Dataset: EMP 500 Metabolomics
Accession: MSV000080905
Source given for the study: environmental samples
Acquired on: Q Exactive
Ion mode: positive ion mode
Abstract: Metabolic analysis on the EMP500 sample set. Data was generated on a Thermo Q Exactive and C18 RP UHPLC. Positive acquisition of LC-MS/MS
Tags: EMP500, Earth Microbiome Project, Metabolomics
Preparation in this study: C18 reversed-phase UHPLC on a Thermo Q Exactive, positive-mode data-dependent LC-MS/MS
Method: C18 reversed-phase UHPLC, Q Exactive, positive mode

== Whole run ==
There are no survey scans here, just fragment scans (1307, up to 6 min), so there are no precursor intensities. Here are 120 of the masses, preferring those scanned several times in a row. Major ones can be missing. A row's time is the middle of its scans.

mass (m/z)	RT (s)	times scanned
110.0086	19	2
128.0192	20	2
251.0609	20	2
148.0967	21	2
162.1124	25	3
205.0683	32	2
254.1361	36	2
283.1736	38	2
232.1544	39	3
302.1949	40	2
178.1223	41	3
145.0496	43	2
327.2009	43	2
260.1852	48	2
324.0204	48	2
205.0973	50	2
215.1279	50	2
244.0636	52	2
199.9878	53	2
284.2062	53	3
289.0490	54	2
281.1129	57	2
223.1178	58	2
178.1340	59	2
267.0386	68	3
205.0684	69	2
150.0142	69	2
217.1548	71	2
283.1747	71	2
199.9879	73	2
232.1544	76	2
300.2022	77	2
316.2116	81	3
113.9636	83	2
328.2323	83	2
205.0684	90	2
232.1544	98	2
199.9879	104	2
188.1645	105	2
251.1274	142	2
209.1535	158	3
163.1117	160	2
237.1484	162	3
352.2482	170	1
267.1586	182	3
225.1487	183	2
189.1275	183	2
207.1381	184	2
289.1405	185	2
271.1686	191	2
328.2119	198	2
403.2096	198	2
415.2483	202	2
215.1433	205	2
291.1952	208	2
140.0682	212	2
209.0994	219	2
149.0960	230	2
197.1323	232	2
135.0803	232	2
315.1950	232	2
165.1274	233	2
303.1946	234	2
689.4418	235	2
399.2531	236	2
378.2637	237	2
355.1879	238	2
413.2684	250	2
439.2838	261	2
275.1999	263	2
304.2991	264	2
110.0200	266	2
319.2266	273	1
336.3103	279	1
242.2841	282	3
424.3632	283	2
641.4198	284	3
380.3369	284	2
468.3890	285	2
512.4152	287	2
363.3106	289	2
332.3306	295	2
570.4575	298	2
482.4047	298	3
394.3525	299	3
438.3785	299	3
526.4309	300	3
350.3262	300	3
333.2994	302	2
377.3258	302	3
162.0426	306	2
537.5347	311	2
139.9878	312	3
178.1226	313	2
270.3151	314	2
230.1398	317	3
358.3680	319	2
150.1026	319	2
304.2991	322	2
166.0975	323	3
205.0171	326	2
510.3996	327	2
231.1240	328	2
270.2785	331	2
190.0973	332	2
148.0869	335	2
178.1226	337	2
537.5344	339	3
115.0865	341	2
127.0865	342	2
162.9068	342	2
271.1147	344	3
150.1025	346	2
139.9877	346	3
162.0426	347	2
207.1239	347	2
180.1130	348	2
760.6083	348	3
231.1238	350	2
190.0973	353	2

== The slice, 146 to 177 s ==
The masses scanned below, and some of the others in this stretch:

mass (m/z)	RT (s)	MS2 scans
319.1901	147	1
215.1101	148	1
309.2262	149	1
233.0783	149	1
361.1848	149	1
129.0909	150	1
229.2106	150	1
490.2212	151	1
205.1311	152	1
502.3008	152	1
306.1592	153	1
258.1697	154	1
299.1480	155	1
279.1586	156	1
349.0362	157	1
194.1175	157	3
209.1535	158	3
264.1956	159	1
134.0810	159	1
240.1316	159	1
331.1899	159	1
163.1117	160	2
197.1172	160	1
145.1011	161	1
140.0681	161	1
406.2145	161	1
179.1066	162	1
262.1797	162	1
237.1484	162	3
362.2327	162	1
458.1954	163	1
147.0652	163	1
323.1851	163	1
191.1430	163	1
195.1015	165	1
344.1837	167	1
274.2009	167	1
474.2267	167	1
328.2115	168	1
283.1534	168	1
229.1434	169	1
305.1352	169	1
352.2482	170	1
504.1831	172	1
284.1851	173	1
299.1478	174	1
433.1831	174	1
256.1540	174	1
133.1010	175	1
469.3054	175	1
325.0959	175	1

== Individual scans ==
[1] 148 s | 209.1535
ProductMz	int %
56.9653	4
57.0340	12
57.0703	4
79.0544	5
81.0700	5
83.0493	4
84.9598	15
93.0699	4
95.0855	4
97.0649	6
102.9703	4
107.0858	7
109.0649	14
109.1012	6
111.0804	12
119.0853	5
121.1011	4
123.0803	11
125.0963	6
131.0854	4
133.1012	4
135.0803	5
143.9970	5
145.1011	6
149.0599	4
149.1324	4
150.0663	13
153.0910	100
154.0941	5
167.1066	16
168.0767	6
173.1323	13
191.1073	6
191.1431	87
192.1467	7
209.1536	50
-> The ion is C13H21O2+.
Peaks:
57.0340 C3H5O+
57.0703 C4H9+
79.0544 C6H7+
81.0700 C6H9+
83.0493 C5H7O+
95.0855 C7H11+
97.0649 C6H9O+
107.0858 C8H11+
109.0649 C7H9O+
109.1012 C8H13+
111.0804 C7H11O+ (C6H10O lost)
119.0853 C9H11+ (C4H10O2 lost)
123.0803 C8H11O+ (C5H10O lost)
125.0963 C8H13O+ (C5H8O lost)
135.0803 C9H11O+ (C4H10O lost)
145.1011 C11H13+
149.1324 C11H17+ (C2H4O2 lost)
153.0910 C9H13O2+ (C4H8 lost)
167.1066 C10H15O2+ (C3H6 lost)
173.1323 C13H17+ (2 H2O lost)
191.1431 C13H19O+ (H2O lost)
209.1536 C13H21O2+ (precursor)

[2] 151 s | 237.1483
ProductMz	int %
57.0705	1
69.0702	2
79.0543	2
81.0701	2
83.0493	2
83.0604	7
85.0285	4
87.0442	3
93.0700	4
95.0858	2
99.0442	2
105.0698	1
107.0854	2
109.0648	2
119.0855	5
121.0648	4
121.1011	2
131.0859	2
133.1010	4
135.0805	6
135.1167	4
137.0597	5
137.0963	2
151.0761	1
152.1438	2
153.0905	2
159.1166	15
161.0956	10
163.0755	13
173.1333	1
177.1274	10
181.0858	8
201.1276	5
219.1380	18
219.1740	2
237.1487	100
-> The ion is C14H21O3+.
Peaks:
57.0705 C4H9+
69.0702 C5H9+
79.0543 C6H7+
81.0701 C6H9+
83.0493 C5H7O+
85.0285 C4H5O2+
87.0442 C4H7O2+
93.0700 C7H9+
95.0858 C7H11+
99.0442 C5H7O2+
105.0698 C8H9+
107.0854 C8H11+
109.0648 C7H9O+
119.0855 C9H11+
121.0648 C8H9O+
121.1011 C9H13+
131.0859 C10H11+
133.1010 C10H13+
135.0805 C9H11O+
135.1167 C10H15+
137.0597 C8H9O2+
137.0963 C9H13O+
151.0761 C9H11O2+ (C5H10O lost)
153.0905 C9H13O2+ (C5H8O lost)
159.1166 C12H15+ (C2H6O3 lost)
161.0956 C11H13O+ (C3H8O2 lost)
163.0755 C10H11O2+ (C4H10O lost)
173.1333 C13H17+ (CH2O2 + H2O lost)
177.1274 C12H17O+ (C2H4O2 lost)
181.0858 C10H13O3+ (C4H8 lost)
201.1276 C14H17O+ (2 H2O lost)
219.1380 C14H19O2+ (H2O lost)
237.1487 C14H21O3+ (precursor)

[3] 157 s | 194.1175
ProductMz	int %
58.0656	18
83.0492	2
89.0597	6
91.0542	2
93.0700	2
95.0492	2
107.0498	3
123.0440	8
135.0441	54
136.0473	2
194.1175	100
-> [M]+ of C11H16NO2; best candidate, uncertain: (4-carboxyphenyl)methyl-trimethylazanium, C[N+](C)(C)Cc1ccc(C(=O)O)cc1.
Peaks:
58.0656 C3H8N+
107.0498 C7H7O+ (C4H9NO lost)
123.0440 C7H7O2+ (C4H9N lost)
135.0441 C8H7O2+ (C3H9N lost)
194.1175 C11H16NO2+ (precursor)
Possible structures for C11H16NO2 [M]+ (probability):
(4-carboxyphenyl)methyl-trimethylazanium, C[N+](C)(C)Cc1ccc(C(=O)O)cc1 0.55
(3-carboxyphenyl)methyl-trimethylazanium, C[N+](C)(C)Cc1cccc(C(=O)O)c1 0.06
not listed 0.39

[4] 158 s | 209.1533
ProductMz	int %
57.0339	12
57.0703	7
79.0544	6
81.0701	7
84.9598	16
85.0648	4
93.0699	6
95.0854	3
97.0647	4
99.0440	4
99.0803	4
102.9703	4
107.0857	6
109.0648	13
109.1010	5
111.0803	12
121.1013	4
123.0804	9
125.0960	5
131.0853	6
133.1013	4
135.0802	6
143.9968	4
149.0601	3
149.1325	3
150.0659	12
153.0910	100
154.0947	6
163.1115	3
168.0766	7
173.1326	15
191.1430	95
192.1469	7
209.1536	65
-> The ion is C13H21O2+.
Peaks:
57.0339 C3H5O+
57.0703 C4H9+
79.0544 C6H7+
81.0701 C6H9+
93.0699 C7H9+
97.0647 C6H9O+
99.0803 C6H11O+
107.0857 C8H11+
109.0648 C7H9O+
109.1010 C8H13+
111.0803 C7H11O+ (C6H10O lost)
121.1013 C9H13+ (C4H8O2 lost)
123.0804 C8H11O+ (C5H10O lost)
125.0960 C8H13O+ (C5H8O lost)
131.0853 C10H11+
135.0802 C9H11O+ (C4H10O lost)
153.0910 C9H13O2+ (C4H8 lost)
173.1326 C13H17+ (2 H2O lost)
191.1430 C13H19O+ (H2O lost)
209.1536 C13H21O2+ (precursor)

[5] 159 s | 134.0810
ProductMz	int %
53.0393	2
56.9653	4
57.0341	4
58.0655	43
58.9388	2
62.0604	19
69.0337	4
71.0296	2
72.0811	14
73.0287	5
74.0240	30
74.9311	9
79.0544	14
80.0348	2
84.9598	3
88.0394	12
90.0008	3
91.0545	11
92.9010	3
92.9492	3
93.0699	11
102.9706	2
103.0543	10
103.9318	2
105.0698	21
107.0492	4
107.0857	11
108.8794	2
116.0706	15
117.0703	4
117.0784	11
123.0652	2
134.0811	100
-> The ion is C5H12NO3+.
Peaks:
53.0393 C4H5+
57.0341 C3H5O+ (C2H7NO2 lost)
58.0655 C3H8N+ (C2H4O3 lost)
62.0604 C2H8NO+ (C3H4O2 lost)
69.0337 C4H5O+
72.0811 C4H10N+ (CH2O3 lost)
73.0287 C3H5O2+ (C2H7NO lost)
74.0240 C2H4NO2+ (C3H8O lost)
80.0348 CH6NO3+ (C4H6 lost)
88.0394 C3H6NO2+ (C2H6O lost)
116.0706 C5H10NO2+ (H2O lost)
134.0811 C5H12NO3+ (precursor)

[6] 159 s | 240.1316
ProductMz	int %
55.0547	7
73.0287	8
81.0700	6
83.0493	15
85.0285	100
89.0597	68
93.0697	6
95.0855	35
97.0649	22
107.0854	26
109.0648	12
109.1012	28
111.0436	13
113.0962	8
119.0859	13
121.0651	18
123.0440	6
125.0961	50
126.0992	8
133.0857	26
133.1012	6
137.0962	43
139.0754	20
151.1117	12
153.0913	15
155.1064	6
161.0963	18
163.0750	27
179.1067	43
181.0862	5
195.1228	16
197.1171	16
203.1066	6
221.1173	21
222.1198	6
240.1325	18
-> Tentative composition C13H19O4+. What was isolated is the M+1 isotope of that ion.

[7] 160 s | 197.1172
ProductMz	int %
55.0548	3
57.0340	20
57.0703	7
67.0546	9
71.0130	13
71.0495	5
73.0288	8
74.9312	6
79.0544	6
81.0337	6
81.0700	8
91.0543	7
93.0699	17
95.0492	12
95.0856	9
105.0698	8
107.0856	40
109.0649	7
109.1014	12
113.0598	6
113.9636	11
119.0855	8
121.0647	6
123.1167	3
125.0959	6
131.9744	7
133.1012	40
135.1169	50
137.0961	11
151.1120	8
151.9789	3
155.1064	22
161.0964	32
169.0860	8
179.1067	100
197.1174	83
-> The ion is C11H17O3+. Class: Benzofurans.
Peaks:
57.0340 C3H5O+
57.0703 C4H9+
67.0546 C5H7+
71.0130 C3H3O2+
71.0495 C4H7O+
73.0288 C3H5O2+
79.0544 C6H7+
81.0337 C5H5O+
81.0700 C6H9+
91.0543 C7H7+
93.0699 C7H9+
95.0492 C6H7O+
95.0856 C7H11+
105.0698 C8H9+ (C3H8O3 lost)
107.0856 C8H11+ (C3H6O3 lost)
109.0649 C7H9O+ (C4H8O2 lost)
109.1014 C8H13+ (C3H4O3 lost)
113.0598 C6H9O2+ (C5H8O lost)
119.0855 C9H11+ (C2H6O3 lost)
121.0647 C8H9O+ (C3H8O2 lost)
125.0959 C8H13O+ (C3H4O2 lost)
133.1012 C10H13+ (CH2O2 + H2O lost)
135.1169 C10H15+ (CH2O3 lost)
137.0961 C9H13O+ (C2H4O2 lost)
151.1120 C10H15O+ (CH2O2 lost)
155.1064 C9H15O2+ (C2H2O lost)
161.0964 C11H13O+ (2 H2O lost)
169.0860 C9H13O3+ (C2H4 lost)
179.1067 C11H15O2+ (H2O lost)
197.1174 C11H17O3+ (precursor)

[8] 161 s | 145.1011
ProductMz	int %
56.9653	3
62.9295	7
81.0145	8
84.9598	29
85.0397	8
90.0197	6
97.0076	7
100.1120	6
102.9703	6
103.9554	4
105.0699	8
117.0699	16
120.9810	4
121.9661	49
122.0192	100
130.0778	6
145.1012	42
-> The ion is C11H13+. This ion alone may not settle the call. Much of the strong signal is not assigned to this ion.

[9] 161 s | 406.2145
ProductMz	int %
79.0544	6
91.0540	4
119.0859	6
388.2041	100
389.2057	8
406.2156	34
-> Tentative composition C23H33ClNO3+.
Peaks:
79.0544 C6H7+
119.0859 C9H11+
388.2041 C23H31ClNO2+ (H2O lost)
406.2156 C23H33ClNO3+ (precursor)
Possible structures for C23H32ClNO3 [M+H]+ (probability):
halichlorine, CC1C=CC(O)C=C(Cl)CCOC(=O)C2=CCC3CCCC4(CCCC14)N3C2 0.41
not listed 0.59

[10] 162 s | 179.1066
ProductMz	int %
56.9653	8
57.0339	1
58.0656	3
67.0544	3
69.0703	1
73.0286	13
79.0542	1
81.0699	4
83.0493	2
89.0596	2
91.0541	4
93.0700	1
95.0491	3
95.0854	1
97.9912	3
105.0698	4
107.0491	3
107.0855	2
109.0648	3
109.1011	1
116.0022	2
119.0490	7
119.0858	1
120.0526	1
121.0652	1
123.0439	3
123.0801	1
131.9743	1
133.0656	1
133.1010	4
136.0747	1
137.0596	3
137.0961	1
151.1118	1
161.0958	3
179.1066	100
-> The ion is C11H15O2+.
Peaks:
57.0339 C3H5O+
67.0544 C5H7+
69.0703 C5H9+
73.0286 C3H5O2+
79.0542 C6H7+
81.0699 C6H9+ (C5H6O2 lost)
83.0493 C5H7O+ (C6H8O lost)
91.0541 C7H7+ (C4H8O2 lost)
93.0700 C7H9+ (C4H6O2 lost)
95.0491 C6H7O+ (C5H8O lost)
95.0854 C7H11+ (C4H4O2 lost)
105.0698 C8H9+ (C3H6O2 lost)
107.0491 C7H7O+ (C4H8O lost)
107.0855 C8H11+ (C3H4O2 lost)
109.0648 C7H9O+ (C4H6O lost)
109.1011 C8H13+ (C3H2O2 lost)
119.0490 C8H7O+ (C3H8O lost)
119.0858 C9H11+ (C2H4O2 lost)
121.0652 C8H9O+ (C3H6O lost)
123.0439 C7H7O2+ (C4H8 lost)
123.0801 C8H11O+ (C3H4O lost)
133.0656 C9H9O+ (C2H6O lost)
133.1010 C10H13+ (CH2O2 lost)
137.0596 C8H9O2+ (C3H6 lost)
137.0961 C9H13O+ (C2H2O lost)
151.1118 C10H15O+ (CO lost)
161.0958 C11H13O+ (H2O lost)
179.1066 C11H15O2+ (precursor)

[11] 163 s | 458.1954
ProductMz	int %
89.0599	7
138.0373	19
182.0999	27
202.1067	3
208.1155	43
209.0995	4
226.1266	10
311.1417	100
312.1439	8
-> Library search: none. Candidate ion formulas, none certain: C20H32N3O7S+, score 0.45. Fragments with one fitting formula: 89.0599 C4H9O2+.

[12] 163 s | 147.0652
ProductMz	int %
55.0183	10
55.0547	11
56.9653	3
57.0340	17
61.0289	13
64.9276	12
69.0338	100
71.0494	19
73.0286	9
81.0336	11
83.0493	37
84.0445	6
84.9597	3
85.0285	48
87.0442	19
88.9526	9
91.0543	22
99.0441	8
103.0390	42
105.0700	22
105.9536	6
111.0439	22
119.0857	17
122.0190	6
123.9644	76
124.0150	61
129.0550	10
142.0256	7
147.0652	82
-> The ion is C6H11O4+.
Peaks:
55.0183 C3H3O+ (C3H8O3 lost)
55.0547 C4H7+ (C2H4O4 lost)
57.0340 C3H5O+ (C3H6O3 lost)
61.0289 C2H5O2+ (C4H6O2 lost)
69.0338 C4H5O+ (C2H6O3 lost)
71.0494 C4H7O+ (C2H4O3 lost)
73.0286 C3H5O2+ (C3H6O2 lost)
81.0336 C5H5O+
83.0493 C5H7O+ (CH2O2 + H2O lost)
85.0285 C4H5O2+ (C2H6O2 lost)
87.0442 C4H7O2+ (C2H4O2 lost)
99.0441 C5H7O2+ (CH4O2 lost)
103.0390 C4H7O3+ (C2H4O lost)
111.0439 C6H7O2+ (2 H2O lost)
129.0550 C6H9O3+ (H2O lost)
147.0652 C6H11O4+ (precursor)
Possible structures (probability):
Isosorbide, OC1COC2C(O)COC12 as [M+H]+ 0.21
1,5-anhydro-glucitol, OCC1OCC(O)C(O)C1O as [M+H-H2O]+ 0.08
Arabino-2-deoxyhexose, OCC1OC(O)CC(O)C1O as [M+H-H2O]+ 0.07
2-[(1R)-1,2-dihydroxyethyl]oxolane-3,4-diol, OCC(O)C1OCC(O)C1O as [M+H-H2O]+ 0.05
5-[(1R)-1,2-dihydroxyethyl]oxolane-2,4-diol, OCC(O)C1OC(O)CC1O as [M+H-H2O]+ 0.03
not listed 0.56

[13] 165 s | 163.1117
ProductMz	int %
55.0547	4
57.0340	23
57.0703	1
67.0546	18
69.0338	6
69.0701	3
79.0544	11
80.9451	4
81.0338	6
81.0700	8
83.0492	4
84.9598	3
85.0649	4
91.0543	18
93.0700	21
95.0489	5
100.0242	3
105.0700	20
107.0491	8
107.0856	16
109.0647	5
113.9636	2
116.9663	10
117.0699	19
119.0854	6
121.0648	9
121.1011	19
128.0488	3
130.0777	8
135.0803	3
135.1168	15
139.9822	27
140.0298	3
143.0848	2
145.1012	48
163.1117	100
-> The ion is C11H15O+.
Peaks:
55.0547 C4H7+
57.0340 C3H5O+
67.0546 C5H7+ (C6H8O lost)
69.0338 C4H5O+ (C7H10 lost)
69.0701 C5H9+ (C6H6O lost)
79.0544 C6H7+ (C5H8O lost)
81.0338 C5H5O+ (C6H10 lost)
81.0700 C6H9+ (C5H6O lost)
83.0492 C5H7O+ (C6H8 lost)
85.0649 C5H9O+ (C6H6 lost)
91.0543 C7H7+ (C4H8O lost)
93.0700 C7H9+ (C4H6O lost)
95.0489 C6H7O+ (C5H8 lost)
105.0700 C8H9+ (C3H6O lost)
107.0491 C7H7O+ (C4H8 lost)
107.0856 C8H11+ (C3H4O lost)
109.0647 C7H9O+ (C4H6 lost)
117.0699 C9H9+ (C2H6O lost)
119.0854 C9H11+ (C2H4O lost)
121.0648 C8H9O+ (C3H6 lost)
121.1011 C9H13+ (C2H2O lost)
130.0777 C10H10+•
135.0803 C9H11O+ (C2H4 lost)
135.1168 C10H15+ (CO lost)
145.1012 C11H13+ (H2O lost)
163.1117 C11H15O+ (precursor)

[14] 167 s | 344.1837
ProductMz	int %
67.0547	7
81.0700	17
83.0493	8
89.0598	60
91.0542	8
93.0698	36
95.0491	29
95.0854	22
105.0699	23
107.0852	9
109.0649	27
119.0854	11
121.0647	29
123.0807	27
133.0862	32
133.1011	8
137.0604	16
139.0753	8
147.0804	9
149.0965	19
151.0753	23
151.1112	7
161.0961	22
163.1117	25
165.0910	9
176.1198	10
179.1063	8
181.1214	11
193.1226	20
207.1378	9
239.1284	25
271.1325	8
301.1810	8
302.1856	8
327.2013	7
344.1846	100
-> Ion C18H27NNaO4+, likely [M+Na]+ of C18H27NO4; structure open. This ion alone may not settle the call.
Peaks:
67.0547 C5H7+
81.0700 C6H9+
83.0493 C5H7O+
91.0542 C7H7+
93.0698 C7H9+
95.0491 C6H7O+
95.0854 C7H11+
105.0699 C8H9+
107.0852 C8H11+
109.0649 C7H9O+
119.0854 C9H11+
121.0647 C8H9O+
123.0807 C8H11O+
133.1011 C10H13+
137.0604 C8H9O2+
139.0753 C8H11O2+
147.0804 C10H11O+
149.0965 C10H13O+
151.0753 C9H11O2+
151.1112 C10H15O+
161.0961 C11H13O+
163.1117 C11H15O+
165.0910 C10H13O2+
176.1198 C12H16O+•
179.1063 C11H15O2+
181.1214 C11H17O2+
193.1226 C12H17O2+
207.1378 C13H19O2+
239.1284 C13H19O4+
271.1325 C17H19O3+
302.1856 C17H27NaO3+•
344.1846 C18H27NNaO4+ (precursor)

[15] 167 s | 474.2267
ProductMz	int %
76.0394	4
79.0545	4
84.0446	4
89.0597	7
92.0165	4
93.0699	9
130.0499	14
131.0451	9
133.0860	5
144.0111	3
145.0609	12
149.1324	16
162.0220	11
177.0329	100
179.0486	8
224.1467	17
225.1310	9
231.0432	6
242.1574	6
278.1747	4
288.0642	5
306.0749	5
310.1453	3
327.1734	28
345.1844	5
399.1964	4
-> Tentative composition C21H36N3O7S+. Class: Carboxylic acids and derivatives.
Peaks:
76.0394 C2H6NO2+
79.0545 C6H7+
89.0597 C4H9O2+
92.0165 C2H6NOS+
93.0699 C7H9+
130.0499 C5H8NO3+
131.0451 C4H7N2O3+
133.0860 C6H13O3+
145.0609 C5H9N2O3+
149.1324 C11H17+
162.0220 C5H8NO3S+
224.1467 C13H22NS+
225.1310 C13H21OS+
242.1574 C13H24NOS+
278.1747 C16H24NO3+
288.0642 C10H14N3O5S+
306.0749 C10H16N3O6S+
327.1734 C16H27N2O3S+
345.1844 C16H29N2O4S+
399.1964 C19H31N2O5S+ (C2H5NO2 lost)

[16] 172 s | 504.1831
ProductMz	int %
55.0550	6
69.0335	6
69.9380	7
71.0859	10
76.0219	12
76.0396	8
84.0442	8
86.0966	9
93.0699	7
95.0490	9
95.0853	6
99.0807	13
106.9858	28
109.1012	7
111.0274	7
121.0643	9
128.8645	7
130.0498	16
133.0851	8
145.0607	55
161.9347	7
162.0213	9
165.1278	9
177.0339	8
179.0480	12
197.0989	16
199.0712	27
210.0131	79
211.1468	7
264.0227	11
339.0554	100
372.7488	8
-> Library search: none. Candidate ion formulas, none certain: C21H26N7O8+, score 0.08. Fragments with one fitting formula: 165.1278 C11H17O+, 145.0607 C5H9N2O3+, 130.0498 C5H8NO3+, 109.1012 C8H13+, 99.0807 C6H11O+, 95.0853 C7H11+, 95.0490 C6H7O+, 93.0699 C7H9+, 86.0966 C5H12N+, 84.0442 C4H6NO+, 76.0396 C2H6NO2+, 71.0859 C5H11+, 69.0335 C4H5O+, 55.0550 C4H7+.

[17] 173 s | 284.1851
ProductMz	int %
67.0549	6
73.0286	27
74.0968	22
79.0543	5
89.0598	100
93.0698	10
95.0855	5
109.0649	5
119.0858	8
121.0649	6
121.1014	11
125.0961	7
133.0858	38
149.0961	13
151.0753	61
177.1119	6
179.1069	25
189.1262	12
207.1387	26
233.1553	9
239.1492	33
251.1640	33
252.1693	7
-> The ion is C15H26NO4+.
Peaks:
67.0549 C5H7+
73.0286 C3H5O2+
79.0543 C6H7+
93.0698 C7H9+
95.0855 C7H11+
109.0649 C7H9O+
119.0858 C9H11+
121.0649 C8H9O+
121.1014 C9H13+
125.0961 C8H13O+
149.0961 C10H13O+
151.0753 C9H11O2+
179.1069 C11H15O2+
207.1387 C13H19O2+ (C2H7NO2 lost)

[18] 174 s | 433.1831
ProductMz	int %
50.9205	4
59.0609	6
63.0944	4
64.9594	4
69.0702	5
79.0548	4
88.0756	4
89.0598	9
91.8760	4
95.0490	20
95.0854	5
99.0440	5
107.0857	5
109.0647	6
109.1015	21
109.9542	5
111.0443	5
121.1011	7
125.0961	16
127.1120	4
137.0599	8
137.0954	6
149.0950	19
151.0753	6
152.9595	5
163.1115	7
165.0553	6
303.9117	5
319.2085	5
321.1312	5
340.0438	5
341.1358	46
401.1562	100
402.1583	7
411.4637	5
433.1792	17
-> Tentative composition C21H30NaO8+.
Peaks:
69.0702 C5H9+
79.0548 C6H7+
89.0598 C4H9O2+
95.0490 C6H7O+
95.0854 C7H11+
99.0440 C5H7O2+
107.0857 C8H11+
109.0647 C7H9O+
109.1015 C8H13+
111.0443 C6H7O2+
121.1011 C9H13+
125.0961 C8H13O+
127.1120 C8H15O+
137.0599 C8H9O2+
137.0954 C9H13O+
151.0753 C9H11O2+
163.1115 C11H15O+
165.0553 C9H9O3+
321.1312 C15H22NaO6+
341.1358 C18H22NaO5+ (C3H8O3 lost)
401.1562 C20H26NaO7+ (CH4O lost)
433.1792 C21H30NaO8+ (precursor)

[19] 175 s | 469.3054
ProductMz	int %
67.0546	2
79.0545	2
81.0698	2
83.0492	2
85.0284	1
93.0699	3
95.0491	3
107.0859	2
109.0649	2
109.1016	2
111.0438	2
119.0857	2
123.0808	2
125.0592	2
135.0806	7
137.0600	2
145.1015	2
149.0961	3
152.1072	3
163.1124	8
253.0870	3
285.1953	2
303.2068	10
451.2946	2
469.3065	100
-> Tentative composition C28H41N2O4+.
Peaks:
67.0546 C5H7+
79.0545 C6H7+
81.0698 C6H9+
83.0492 C5H7O+
85.0284 C4H5O2+
93.0699 C7H9+
95.0491 C6H7O+
107.0859 C8H11+
109.0649 C7H9O+
109.1016 C8H13+
111.0438 C6H7O2+
119.0857 C9H11+
123.0808 C8H11O+
125.0592 C7H9O2+
135.0806 C9H11O+
137.0600 C8H9O2+
145.1015 C11H13+
149.0961 C10H13O+
152.1072 C9H14NO+
163.1124 C11H15O+
253.0870 C16H13O3+
285.1953 C18H25N2O+
303.2068 C18H27N2O2+
451.2946 C28H39N2O3+ (H2O lost)
469.3065 C28H41N2O4+ (precursor)

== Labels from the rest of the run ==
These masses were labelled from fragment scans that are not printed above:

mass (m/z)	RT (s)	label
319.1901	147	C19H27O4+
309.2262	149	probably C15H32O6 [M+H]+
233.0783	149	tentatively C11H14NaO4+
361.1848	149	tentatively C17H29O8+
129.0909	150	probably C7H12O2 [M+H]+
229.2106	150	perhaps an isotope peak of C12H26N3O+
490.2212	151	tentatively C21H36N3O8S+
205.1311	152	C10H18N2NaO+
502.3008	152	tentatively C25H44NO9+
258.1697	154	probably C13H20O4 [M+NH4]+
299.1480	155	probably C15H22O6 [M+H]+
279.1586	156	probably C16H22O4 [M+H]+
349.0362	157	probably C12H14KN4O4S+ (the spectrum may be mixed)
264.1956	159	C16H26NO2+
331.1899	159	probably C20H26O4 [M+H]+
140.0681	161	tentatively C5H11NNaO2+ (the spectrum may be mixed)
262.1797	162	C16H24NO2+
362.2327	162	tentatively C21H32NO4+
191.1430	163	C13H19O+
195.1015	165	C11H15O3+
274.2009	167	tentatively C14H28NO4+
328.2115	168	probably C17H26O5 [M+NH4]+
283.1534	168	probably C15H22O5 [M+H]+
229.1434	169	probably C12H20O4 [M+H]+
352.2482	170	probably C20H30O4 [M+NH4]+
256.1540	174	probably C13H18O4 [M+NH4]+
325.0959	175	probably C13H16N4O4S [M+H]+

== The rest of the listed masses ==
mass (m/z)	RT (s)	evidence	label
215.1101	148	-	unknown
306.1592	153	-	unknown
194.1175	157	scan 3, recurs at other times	tentatively (4-carboxyphenyl)methyl-trimethylazanium, C11H16NO2 [M]+, usually a lab contaminant (perhaps background, or a peak's tail)
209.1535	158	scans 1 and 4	C13H21O2+
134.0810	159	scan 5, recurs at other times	C5H12NO3+ (perhaps background, or a peak's tail)
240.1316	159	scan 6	perhaps an isotope peak of C13H19O4+
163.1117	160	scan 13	C11H15O+
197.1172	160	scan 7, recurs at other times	C11H17O3+ (perhaps background, or a peak's tail)
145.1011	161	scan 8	probably C11H13+ (the spectrum may be mixed)
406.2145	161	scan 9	tentatively C23H33ClNO3+
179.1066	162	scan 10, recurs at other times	C11H15O2+ (perhaps background, or a peak's tail)
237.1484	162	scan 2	C14H21O3+
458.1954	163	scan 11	unknown
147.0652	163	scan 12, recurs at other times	C6H11O4+ (perhaps background, or a peak's tail)
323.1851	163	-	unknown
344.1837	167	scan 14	probably C18H27NO4 [M+Na]+
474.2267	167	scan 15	tentatively C21H36N3O7S+
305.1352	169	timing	probably [M+Na]+ of the molecule that gives 283.1534 (C15H22O5)
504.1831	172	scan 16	unknown
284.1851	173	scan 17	C15H26NO4+
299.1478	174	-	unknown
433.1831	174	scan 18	tentatively C21H30NaO8+
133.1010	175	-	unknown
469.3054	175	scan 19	tentatively C28H41N2O4+

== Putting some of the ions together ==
- At 168 s, 2 masses probably come from one molecule, C15H22O5: 283.1534 [M+H]+ and 305.1352 [M+Na]+.